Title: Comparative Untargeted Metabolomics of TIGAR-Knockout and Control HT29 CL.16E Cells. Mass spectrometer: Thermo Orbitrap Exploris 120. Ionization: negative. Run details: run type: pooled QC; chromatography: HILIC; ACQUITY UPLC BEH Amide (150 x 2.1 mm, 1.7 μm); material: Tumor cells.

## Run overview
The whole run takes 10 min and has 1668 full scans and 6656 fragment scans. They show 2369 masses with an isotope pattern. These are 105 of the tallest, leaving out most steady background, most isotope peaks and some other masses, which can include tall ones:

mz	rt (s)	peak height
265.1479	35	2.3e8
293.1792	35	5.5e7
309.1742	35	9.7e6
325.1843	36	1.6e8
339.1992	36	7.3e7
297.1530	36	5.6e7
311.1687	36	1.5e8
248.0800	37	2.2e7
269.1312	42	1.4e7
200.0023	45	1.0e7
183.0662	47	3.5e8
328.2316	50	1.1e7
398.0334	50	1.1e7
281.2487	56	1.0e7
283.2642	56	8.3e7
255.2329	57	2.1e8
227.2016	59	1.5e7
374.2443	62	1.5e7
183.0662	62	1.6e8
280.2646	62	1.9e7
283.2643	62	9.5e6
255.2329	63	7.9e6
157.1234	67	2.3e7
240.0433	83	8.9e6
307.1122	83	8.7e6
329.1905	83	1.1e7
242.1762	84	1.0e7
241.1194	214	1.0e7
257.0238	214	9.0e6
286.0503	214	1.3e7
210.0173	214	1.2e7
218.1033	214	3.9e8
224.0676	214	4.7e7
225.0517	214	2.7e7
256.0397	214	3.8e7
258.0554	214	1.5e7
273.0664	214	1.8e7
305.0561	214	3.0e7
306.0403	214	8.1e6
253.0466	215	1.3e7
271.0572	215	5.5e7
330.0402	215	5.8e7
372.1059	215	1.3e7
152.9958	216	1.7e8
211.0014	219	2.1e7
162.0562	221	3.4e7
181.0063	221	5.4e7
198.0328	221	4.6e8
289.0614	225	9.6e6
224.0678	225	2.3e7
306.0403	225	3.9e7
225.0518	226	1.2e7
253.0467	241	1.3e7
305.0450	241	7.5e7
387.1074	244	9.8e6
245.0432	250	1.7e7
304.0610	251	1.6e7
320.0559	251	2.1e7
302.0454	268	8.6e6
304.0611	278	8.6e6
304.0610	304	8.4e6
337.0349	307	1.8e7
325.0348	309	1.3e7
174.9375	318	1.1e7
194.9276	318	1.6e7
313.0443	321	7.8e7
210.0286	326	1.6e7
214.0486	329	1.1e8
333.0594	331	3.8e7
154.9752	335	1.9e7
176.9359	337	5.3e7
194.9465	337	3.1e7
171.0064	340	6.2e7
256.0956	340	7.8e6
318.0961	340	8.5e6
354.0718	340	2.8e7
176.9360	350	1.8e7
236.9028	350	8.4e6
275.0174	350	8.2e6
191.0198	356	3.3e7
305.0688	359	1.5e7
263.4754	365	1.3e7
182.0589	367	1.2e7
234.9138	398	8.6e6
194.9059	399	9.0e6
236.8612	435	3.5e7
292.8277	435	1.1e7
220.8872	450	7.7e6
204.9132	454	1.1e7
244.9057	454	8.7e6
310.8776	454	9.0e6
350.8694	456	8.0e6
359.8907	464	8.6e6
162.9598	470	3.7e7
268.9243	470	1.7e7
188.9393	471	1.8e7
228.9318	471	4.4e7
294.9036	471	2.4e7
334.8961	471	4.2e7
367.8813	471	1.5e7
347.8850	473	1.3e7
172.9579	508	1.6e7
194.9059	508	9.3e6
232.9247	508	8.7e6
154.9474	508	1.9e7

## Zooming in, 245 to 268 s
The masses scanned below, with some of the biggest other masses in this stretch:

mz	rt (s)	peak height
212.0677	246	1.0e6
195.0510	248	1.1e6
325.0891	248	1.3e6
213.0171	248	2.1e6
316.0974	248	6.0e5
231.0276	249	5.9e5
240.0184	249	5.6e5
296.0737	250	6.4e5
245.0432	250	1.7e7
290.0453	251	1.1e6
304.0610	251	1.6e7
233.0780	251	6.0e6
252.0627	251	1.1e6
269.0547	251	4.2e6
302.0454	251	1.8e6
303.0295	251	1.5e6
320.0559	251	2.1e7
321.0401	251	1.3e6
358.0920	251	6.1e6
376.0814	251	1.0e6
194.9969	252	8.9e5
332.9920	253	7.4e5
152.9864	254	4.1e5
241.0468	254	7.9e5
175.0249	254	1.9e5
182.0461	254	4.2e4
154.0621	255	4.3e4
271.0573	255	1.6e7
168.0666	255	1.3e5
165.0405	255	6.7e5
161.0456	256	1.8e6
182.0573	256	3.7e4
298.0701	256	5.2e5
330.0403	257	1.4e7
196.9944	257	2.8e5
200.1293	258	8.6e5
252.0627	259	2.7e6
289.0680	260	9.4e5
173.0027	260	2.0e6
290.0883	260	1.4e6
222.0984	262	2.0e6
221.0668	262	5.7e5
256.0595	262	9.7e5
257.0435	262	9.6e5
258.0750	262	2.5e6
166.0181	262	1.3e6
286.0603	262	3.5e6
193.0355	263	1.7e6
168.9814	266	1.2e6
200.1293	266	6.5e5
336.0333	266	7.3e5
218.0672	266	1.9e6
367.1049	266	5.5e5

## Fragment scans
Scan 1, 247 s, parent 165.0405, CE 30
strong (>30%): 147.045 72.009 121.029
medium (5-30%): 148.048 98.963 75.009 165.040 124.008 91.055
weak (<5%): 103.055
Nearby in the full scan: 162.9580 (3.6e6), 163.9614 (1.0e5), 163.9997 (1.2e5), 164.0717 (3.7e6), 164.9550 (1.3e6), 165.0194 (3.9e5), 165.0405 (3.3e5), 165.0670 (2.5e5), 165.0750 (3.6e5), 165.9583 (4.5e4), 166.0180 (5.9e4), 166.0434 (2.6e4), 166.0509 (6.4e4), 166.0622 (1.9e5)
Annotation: Composition C5H9O6-; not identified further. Much of the strong signal is not assigned to this ion. The spectrum may be mixed.

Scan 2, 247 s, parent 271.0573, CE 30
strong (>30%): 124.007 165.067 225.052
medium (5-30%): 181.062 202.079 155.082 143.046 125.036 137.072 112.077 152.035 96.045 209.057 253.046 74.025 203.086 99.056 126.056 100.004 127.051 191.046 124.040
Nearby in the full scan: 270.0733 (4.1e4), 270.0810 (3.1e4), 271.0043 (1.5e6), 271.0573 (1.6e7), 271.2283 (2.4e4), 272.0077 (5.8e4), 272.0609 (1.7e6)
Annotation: Composition C10H11N2O7-; not identified further. Likely class: Carboxylic acids and derivatives.
Annotated peaks: m/z 74.025 C2H4NO2- loss of C8H7NO5 | m/z 96.045 C5H6NO- loss of C5H5NO6 | m/z 99.056 C4H7N2O- loss of C6H4O6 | m/z 100.004 C3H2NO3- loss of C7H9NO4 | m/z 124.040 C6H6NO2- loss of C4H5NO5 | m/z 125.036 C5H5N2O2- loss of C5H6O5 | m/z 126.056 C6H8NO2- loss of C4H3NO5 | m/z 127.051 C5H7N2O2- loss of C5H4O5 | m/z 137.072 C7H9N2O- loss of C3H2O6 | m/z 143.046 C5H7N2O3- loss of C5H4O4 | m/z 152.035 C7H6NO3- loss of C3H5NO4 | m/z 155.082 C7H11N2O2- loss of C3O5 | m/z 165.067 C8H9N2O2- loss of C2H2O5 | m/z 181.062 C8H9N2O3- loss of C2H2O4 | m/z 191.046 C9H7N2O3- loss of CH4O4 | m/z 209.057 C9H9N2O4- loss of CH2O3 | m/z 225.052 C9H9N2O5- loss of CH2O2 | m/z 253.046 C10H9N2O6- loss of H2O

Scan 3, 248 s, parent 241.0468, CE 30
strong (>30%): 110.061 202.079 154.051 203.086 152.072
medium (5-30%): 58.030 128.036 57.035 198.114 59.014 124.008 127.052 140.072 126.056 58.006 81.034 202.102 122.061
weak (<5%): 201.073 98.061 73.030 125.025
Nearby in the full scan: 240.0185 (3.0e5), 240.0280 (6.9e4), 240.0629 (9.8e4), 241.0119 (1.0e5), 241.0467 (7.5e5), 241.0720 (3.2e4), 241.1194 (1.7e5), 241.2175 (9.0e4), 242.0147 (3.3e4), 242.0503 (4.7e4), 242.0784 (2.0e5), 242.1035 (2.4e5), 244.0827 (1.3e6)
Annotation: Fragments with one fitting formula: 154.051 C7H8NO3-, 128.036 C5H6NO3-, 127.052 C5H7N2O2-, 126.056 C6H8NO2-, 110.061 C6H8NO-, 81.034 C5H5O-, 59.014 C2H3O2-, 58.030 C2H4NO-, 57.035 C3H5O-.

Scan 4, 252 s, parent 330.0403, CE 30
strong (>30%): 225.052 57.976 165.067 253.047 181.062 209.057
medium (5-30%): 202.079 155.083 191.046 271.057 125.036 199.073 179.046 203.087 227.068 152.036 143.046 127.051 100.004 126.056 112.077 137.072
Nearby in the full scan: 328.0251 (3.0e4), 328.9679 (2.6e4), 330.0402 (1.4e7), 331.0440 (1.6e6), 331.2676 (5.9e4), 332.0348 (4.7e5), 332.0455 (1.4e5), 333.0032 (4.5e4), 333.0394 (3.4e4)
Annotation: Likely formula C11H13N3O7S ([M-H]-, ion C11H12N3O7S-).
Annotated peaks: m/z 57.976 CNS- | m/z 100.004 C3H2NO3- | m/z 125.036 C5H5N2O2- | m/z 126.056 C6H8NO2- | m/z 127.051 C5H7N2O2- | m/z 137.072 C7H9N2O- loss of C4H3NO6S | m/z 143.046 C5H7N2O3- loss of C6H5NO4S | m/z 152.036 C7H6NO3- loss of C4H6N2O4S | m/z 165.067 C8H9N2O2- loss of C3H3NO5S | m/z 179.046 C8H7N2O3- loss of C3H5NO4S | m/z 181.062 C8H9N2O3- loss of C3H3NO4S | m/z 191.046 C9H7N2O3- loss of C2H5NO4S | m/z 199.073 C8H11N2O4- loss of C3HNO3S | m/z 209.057 C9H9N2O4- loss of C2H3NO3S | m/z 225.052 C9H9N2O5- loss of C2H3NO2S | m/z 227.068 C9H11N2O5- loss of C2HNO2S | m/z 253.047 C10H9N2O6- loss of CH3NOS | m/z 271.057 C10H11N2O7- loss of CHNS

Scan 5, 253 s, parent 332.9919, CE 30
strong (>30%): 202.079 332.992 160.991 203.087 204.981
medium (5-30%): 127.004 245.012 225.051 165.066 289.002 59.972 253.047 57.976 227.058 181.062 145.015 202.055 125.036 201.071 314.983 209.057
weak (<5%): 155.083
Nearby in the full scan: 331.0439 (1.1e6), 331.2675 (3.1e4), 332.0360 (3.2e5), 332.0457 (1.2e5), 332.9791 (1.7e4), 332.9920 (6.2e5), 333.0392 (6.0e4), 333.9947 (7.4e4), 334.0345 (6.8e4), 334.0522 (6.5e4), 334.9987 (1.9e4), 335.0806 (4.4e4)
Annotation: Neutral losses: CO2 to 289.002. Fragments with one fitting formula: 145.015 C5H5O5-, 127.004 C5H3O4-, 125.036 C5H5N2O2-.

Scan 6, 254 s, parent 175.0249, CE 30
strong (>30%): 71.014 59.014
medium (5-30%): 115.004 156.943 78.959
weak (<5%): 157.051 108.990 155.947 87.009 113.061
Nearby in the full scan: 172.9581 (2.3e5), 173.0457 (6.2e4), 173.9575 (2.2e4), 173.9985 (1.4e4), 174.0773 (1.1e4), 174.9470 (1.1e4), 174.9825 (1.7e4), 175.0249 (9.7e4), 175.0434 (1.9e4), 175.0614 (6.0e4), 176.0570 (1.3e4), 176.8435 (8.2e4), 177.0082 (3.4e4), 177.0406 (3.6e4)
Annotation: Composition C6H7O6-; not identified further.
Annotated peaks: m/z 59.014 C2H3O2- loss of C4H4O4 | m/z 71.014 C3H3O2- loss of C3H4O4 | m/z 115.004 C4H3O4- loss of C2H4O2

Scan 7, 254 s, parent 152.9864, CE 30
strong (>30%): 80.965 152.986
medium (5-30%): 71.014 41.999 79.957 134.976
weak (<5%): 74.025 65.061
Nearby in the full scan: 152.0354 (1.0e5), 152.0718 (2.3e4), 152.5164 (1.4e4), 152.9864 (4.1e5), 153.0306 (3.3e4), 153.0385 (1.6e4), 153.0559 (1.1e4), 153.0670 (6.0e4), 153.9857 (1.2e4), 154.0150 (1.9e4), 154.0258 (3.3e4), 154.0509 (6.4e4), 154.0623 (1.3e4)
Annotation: Likely formula C3H6O5S ([M-H]-, ion C3H5O5S-). Likely class: Organic sulfonic acids and derivatives.
Possible structures for C3H6O5S [M-H]- (probability): 3-Sulfopropanoic acid, O=C(O)CCS(=O)(=O)O (46%) | 3-hydroxy-2-oxopropane-1-sulfonic acid, O=C(CO)CS(=O)(=O)O (5%) | other (49%)
Annotated peaks: m/z 71.014 C3H3O2- loss of H2O3S | m/z 80.965 HO3S- loss of C3H4O2 | m/z 134.976 C3H3O4S- loss of H2O | m/z 152.986 C3H5O5S- (precursor)

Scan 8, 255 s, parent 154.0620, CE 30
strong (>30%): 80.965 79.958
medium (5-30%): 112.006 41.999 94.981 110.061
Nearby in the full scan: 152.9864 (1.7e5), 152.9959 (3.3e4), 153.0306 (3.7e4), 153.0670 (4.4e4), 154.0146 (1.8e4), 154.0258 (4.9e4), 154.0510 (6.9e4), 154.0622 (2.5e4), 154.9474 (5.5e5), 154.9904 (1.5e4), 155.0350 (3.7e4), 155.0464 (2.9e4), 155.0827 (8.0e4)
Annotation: Composition C6H8N3O2-; not identified further. This scan alone may not settle the call. Much of the strong signal is not assigned to this ion. The spectrum may be mixed.

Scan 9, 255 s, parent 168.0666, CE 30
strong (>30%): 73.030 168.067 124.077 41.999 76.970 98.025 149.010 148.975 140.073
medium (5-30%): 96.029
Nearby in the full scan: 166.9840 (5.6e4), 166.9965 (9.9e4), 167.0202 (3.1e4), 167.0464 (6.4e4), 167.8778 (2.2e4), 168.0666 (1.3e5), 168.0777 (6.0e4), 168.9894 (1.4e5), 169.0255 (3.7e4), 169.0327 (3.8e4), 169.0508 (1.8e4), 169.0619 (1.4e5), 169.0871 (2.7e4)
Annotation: Composition C8H10NO3-; not identified further.
Annotated peaks: m/z 41.999 CNO- loss of C7H10O2 | m/z 73.030 C3H5O2- loss of C5H5NO | m/z 98.025 C4H4NO2- loss of C4H6O | m/z 124.077 C7H10NO- loss of CO2 | m/z 168.067 C8H10NO3- (precursor)

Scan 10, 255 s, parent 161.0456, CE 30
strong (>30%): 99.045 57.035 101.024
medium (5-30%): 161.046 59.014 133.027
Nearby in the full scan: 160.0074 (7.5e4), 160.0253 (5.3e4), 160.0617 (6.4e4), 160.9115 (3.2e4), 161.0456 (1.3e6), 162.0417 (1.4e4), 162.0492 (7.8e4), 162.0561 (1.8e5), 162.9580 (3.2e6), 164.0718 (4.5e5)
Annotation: Putatively Meglutol (C6H10O5, [M-H]-): CC(O)(CC(=O)O)CC(=O)O. Class: Fatty Acyls.
Annotated peaks: m/z 57.035 C3H5O- loss of C3H4O4 | m/z 59.014 C2H3O2- acetate or sugar cross-ring ion | m/z 99.045 C5H7O2- loss of CH2O3 | m/z 101.024 C4H5O3- loss of C2H4O2 | m/z 161.046 C6H9O5- (precursor)

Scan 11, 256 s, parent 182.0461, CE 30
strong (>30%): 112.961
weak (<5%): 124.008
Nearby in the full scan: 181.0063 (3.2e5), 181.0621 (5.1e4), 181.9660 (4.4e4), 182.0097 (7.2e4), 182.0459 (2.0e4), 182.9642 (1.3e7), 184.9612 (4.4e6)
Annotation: Best ion formula, uncertain: C8H8NO4-. Much of the strong signal is not assigned to this ion. The spectrum may be mixed.

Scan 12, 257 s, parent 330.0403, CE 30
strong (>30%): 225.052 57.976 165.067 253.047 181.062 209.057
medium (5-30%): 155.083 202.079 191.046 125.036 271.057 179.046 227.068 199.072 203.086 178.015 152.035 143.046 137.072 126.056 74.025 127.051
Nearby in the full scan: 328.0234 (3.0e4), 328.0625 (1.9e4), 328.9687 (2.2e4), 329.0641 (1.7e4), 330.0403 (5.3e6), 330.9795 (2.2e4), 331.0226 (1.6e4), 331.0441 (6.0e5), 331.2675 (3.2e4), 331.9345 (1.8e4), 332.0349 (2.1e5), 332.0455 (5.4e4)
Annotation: Likely formula C11H13N3O7S ([M-H]-, ion C11H12N3O7S-).
Annotated peaks: m/z 57.976 CNS- | m/z 74.025 C2H4NO2- | m/z 125.036 C5H5N2O2- | m/z 126.056 C6H8NO2- | m/z 127.051 C5H7N2O2- | m/z 137.072 C7H9N2O- loss of C4H3NO6S | m/z 143.046 C5H7N2O3- loss of C6H5NO4S | m/z 152.035 C7H6NO3- loss of C4H6N2O4S | m/z 165.067 C8H9N2O2- loss of C3H3NO5S | m/z 179.046 C8H7N2O3- loss of C3H5NO4S | m/z 181.062 C8H9N2O3- loss of C3H3NO4S | m/z 191.046 C9H7N2O3- loss of C2H5NO4S | m/z 199.072 C8H11N2O4- loss of C3HNO3S | m/z 209.057 C9H9N2O4- loss of C2H3NO3S | m/z 225.052 C9H9N2O5- loss of C2H3NO2S | m/z 227.068 C9H11N2O5- loss of C2HNO2S | m/z 253.047 C10H9N2O6- loss of CH3NOS | m/z 271.057 C10H11N2O7- loss of CHNS

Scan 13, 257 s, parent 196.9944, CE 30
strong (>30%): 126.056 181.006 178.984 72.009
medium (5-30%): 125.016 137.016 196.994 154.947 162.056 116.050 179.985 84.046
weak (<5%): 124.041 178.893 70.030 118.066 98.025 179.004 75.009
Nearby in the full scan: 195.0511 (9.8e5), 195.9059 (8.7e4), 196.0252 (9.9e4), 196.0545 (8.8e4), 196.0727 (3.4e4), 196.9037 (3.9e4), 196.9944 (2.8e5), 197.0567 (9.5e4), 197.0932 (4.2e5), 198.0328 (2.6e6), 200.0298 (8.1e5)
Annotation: Neutral losses: H2O to 178.984. The spectrum may be mixed.

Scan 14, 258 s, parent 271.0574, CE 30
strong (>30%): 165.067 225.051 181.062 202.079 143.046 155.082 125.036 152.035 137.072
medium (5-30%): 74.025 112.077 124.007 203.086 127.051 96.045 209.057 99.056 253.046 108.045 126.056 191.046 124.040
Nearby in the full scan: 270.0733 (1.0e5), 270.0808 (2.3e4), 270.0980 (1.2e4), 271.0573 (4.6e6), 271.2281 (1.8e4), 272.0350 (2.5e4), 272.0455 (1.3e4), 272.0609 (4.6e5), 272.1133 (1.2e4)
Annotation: Composition C10H11N2O7-; not identified further. Likely class: Carboxylic acids and derivatives.
Annotated peaks: m/z 74.025 C2H4NO2- loss of C8H7NO5 | m/z 96.045 C5H6NO- loss of C5H5NO6 | m/z 99.056 C4H7N2O- loss of C6H4O6 | m/z 108.045 C6H6NO- loss of C4H5NO6 | m/z 124.040 C6H6NO2- loss of C4H5NO5 | m/z 125.036 C5H5N2O2- loss of C5H6O5 | m/z 126.056 C6H8NO2- loss of C4H3NO5 | m/z 127.051 C5H7N2O2- loss of C5H4O5 | m/z 137.072 C7H9N2O- loss of C3H2O6 | m/z 143.046 C5H7N2O3- loss of C5H4O4 | m/z 152.035 C7H6NO3- loss of C3H5NO4 | m/z 155.082 C7H11N2O2- loss of C3O5 | m/z 165.067 C8H9N2O2- loss of C2H2O5 | m/z 181.062 C8H9N2O3- loss of C2H2O4 | m/z 191.046 C9H7N2O3- loss of CH4O4 | m/z 209.057 C9H9N2O4- loss of CH2O3 | m/z 225.051 C9H9N2O5- loss of CH2O2 | m/z 253.046 C10H9N2O6- loss of H2O

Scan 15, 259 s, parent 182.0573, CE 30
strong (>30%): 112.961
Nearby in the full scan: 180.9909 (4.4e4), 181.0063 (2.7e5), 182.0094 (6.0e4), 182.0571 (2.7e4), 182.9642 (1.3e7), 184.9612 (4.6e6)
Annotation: Best ion formula, uncertain: C7H8N3O3-. This ion alone may not settle the call. Much of the strong signal is not assigned to this ion. The spectrum may be mixed.

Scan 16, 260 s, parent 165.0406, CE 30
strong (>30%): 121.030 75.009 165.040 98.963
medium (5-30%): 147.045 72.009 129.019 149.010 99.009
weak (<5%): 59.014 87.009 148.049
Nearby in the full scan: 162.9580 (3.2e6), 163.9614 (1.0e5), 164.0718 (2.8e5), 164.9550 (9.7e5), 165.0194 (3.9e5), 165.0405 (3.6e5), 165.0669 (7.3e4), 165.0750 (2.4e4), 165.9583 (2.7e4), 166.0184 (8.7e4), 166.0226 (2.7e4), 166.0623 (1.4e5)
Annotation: Composition C5H9O6-; not identified further. The spectrum may be mixed.

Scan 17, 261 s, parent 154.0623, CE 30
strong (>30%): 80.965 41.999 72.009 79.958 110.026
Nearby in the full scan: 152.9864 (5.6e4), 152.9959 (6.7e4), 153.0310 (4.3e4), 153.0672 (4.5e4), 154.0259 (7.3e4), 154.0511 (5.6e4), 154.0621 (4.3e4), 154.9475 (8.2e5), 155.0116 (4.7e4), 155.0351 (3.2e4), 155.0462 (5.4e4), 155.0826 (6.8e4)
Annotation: Composition C6H8N3O2-; not identified further. The spectrum may be mixed.

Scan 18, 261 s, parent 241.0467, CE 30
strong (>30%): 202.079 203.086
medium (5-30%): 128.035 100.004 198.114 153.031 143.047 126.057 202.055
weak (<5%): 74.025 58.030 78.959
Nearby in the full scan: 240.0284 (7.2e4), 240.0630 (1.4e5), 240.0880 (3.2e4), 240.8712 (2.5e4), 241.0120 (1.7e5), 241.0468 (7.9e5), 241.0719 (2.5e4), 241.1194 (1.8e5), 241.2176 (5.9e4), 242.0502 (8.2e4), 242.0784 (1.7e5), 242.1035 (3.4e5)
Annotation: Composition C9H9N2O6-; not identified further. This scan alone may not settle the call. Much of the strong signal is not assigned to this ion.

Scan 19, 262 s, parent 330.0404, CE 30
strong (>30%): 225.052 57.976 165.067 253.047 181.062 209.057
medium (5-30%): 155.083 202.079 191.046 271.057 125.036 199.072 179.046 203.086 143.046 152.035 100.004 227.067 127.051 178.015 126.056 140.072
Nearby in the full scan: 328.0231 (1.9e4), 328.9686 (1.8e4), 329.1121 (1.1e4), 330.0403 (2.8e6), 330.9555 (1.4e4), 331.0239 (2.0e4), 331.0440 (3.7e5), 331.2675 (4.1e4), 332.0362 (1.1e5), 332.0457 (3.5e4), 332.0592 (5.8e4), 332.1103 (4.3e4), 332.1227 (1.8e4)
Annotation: Likely formula C11H13N3O7S ([M-H]-, ion C11H12N3O7S-).
Annotated peaks: m/z 57.976 CNS- | m/z 100.004 C3H2NO3- | m/z 125.036 C5H5N2O2- | m/z 126.056 C6H8NO2- | m/z 127.051 C5H7N2O2- | m/z 140.072 C7H10NO2- loss of C4H2N2O5S | m/z 143.046 C5H7N2O3- loss of C6H5NO4S | m/z 152.035 C7H6NO3- loss of C4H6N2O4S | m/z 165.067 C8H9N2O2- loss of C3H3NO5S | m/z 179.046 C8H7N2O3- loss of C3H5NO4S | m/z 181.062 C8H9N2O3- loss of C3H3NO4S | m/z 191.046 C9H7N2O3- loss of C2H5NO4S | m/z 199.072 C8H11N2O4- loss of C3HNO3S | m/z 209.057 C9H9N2O4- loss of C2H3NO3S | m/z 225.052 C9H9N2O5- loss of C2H3NO2S | m/z 227.067 C9H11N2O5- loss of C2HNO2S | m/z 253.047 C10H9N2O6- loss of CH3NOS | m/z 271.057 C10H11N2O7- loss of CHNS

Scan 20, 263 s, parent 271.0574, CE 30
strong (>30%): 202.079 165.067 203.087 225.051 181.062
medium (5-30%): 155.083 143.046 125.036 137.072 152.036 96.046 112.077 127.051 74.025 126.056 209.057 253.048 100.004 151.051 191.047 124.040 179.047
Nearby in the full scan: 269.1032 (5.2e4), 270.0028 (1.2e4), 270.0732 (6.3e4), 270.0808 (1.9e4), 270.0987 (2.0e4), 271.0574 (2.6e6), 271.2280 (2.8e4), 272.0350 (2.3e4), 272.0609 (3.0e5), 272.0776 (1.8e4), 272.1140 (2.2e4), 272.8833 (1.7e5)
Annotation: Composition C10H11N2O7-; not identified further. Likely class: Carboxylic acids and derivatives.
Annotated peaks: m/z 74.025 C2H4NO2- loss of C8H7NO5 | m/z 96.046 C5H6NO- loss of C5H5NO6 | m/z 100.004 C3H2NO3- loss of C7H9NO4 | m/z 124.040 C6H6NO2- loss of C4H5NO5 | m/z 125.036 C5H5N2O2- loss of C5H6O5 | m/z 126.056 C6H8NO2- loss of C4H3NO5 | m/z 127.051 C5H7N2O2- loss of C5H4O5 | m/z 137.072 C7H9N2O- loss of C3H2O6 | m/z 143.046 C5H7N2O3- loss of C5H4O4 | m/z 151.051 C7H7N2O2- loss of C3H4O5 | m/z 152.036 C7H6NO3- loss of C3H5NO4 | m/z 155.083 C7H11N2O2- loss of C3O5 | m/z 165.067 C8H9N2O2- loss of C2H2O5 | m/z 179.047 C8H7N2O3- loss of C2H4O4 | m/z 181.062 C8H9N2O3- loss of C2H2O4 | m/z 191.047 C9H7N2O3- loss of CH4O4 | m/z 209.057 C9H9N2O4- loss of CH2O3 | m/z 225.051 C9H9N2O5- loss of CH2O2

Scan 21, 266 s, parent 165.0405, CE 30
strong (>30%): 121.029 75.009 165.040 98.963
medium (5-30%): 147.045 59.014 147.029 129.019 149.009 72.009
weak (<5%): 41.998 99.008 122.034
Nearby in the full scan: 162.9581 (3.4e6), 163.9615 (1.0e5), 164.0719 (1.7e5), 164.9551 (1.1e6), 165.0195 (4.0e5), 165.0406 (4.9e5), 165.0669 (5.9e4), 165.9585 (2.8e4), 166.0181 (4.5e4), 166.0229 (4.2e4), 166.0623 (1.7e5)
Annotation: Composition C5H9O6-; not identified further. This scan alone may not settle the call. The spectrum may be mixed.

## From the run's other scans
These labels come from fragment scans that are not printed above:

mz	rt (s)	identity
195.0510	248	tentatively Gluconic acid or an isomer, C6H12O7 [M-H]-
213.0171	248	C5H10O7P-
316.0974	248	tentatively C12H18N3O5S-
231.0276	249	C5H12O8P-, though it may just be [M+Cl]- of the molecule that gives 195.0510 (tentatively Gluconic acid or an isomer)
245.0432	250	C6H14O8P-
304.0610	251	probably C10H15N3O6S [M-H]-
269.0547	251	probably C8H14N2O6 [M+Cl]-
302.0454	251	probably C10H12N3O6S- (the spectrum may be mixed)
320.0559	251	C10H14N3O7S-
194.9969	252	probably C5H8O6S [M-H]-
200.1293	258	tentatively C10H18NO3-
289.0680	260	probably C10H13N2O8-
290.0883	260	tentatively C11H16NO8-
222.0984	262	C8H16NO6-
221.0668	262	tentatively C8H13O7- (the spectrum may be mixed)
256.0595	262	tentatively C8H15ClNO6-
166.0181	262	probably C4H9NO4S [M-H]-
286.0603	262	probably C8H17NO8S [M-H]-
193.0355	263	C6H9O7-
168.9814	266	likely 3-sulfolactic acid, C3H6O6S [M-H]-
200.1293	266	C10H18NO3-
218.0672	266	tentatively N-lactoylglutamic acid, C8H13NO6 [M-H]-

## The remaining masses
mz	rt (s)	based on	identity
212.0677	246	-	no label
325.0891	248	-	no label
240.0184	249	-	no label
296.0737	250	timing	probably [M+NO3]- of the molecule that gives 269.0547 (C8H14N2O6)
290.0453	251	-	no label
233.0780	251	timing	probably [M-H]- of the molecule that gives 269.0547 (C8H14N2O6)
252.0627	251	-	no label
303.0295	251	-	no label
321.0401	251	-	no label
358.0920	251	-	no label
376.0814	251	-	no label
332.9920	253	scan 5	no label
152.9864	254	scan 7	probably C3H6O5S [M-H]-
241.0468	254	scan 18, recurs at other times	probably C9H9N2O6- (the spectrum may be mixed) (perhaps background, or a peak's tail)
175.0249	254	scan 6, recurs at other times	C6H7O6- (perhaps background, or a peak's tail)
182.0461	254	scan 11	tentatively C8H8NO4- (the spectrum may be mixed)
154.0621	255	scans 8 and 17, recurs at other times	probably C6H8N3O2- (the spectrum may be mixed) (perhaps background, or a peak's tail)
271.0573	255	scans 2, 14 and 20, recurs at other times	C10H11N2O7- (perhaps background, or a peak's tail)
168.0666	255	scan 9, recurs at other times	C8H10NO3- (perhaps background, or a peak's tail)
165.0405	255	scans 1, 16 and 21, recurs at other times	probably C5H9O6- (the spectrum may be mixed) (perhaps background, or a peak's tail)
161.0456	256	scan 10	putatively Meglutol, C6H10O5 [M-H]-
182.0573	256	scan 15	tentatively C7H8N3O3- (the spectrum may be mixed)
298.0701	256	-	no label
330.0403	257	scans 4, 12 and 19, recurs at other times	probably C11H13N3O7S [M-H]- (perhaps background, or a peak's tail)
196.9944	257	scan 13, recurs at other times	no label (perhaps background, or a peak's tail)
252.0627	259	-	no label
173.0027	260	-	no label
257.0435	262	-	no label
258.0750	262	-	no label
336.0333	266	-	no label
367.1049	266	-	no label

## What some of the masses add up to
- At 251 s, 3 masses probably come from one molecule, C8H14N2O6: 269.0547 [M+Cl]-, 233.0780 [M-H]- and 296.0737 [M+NO3]-.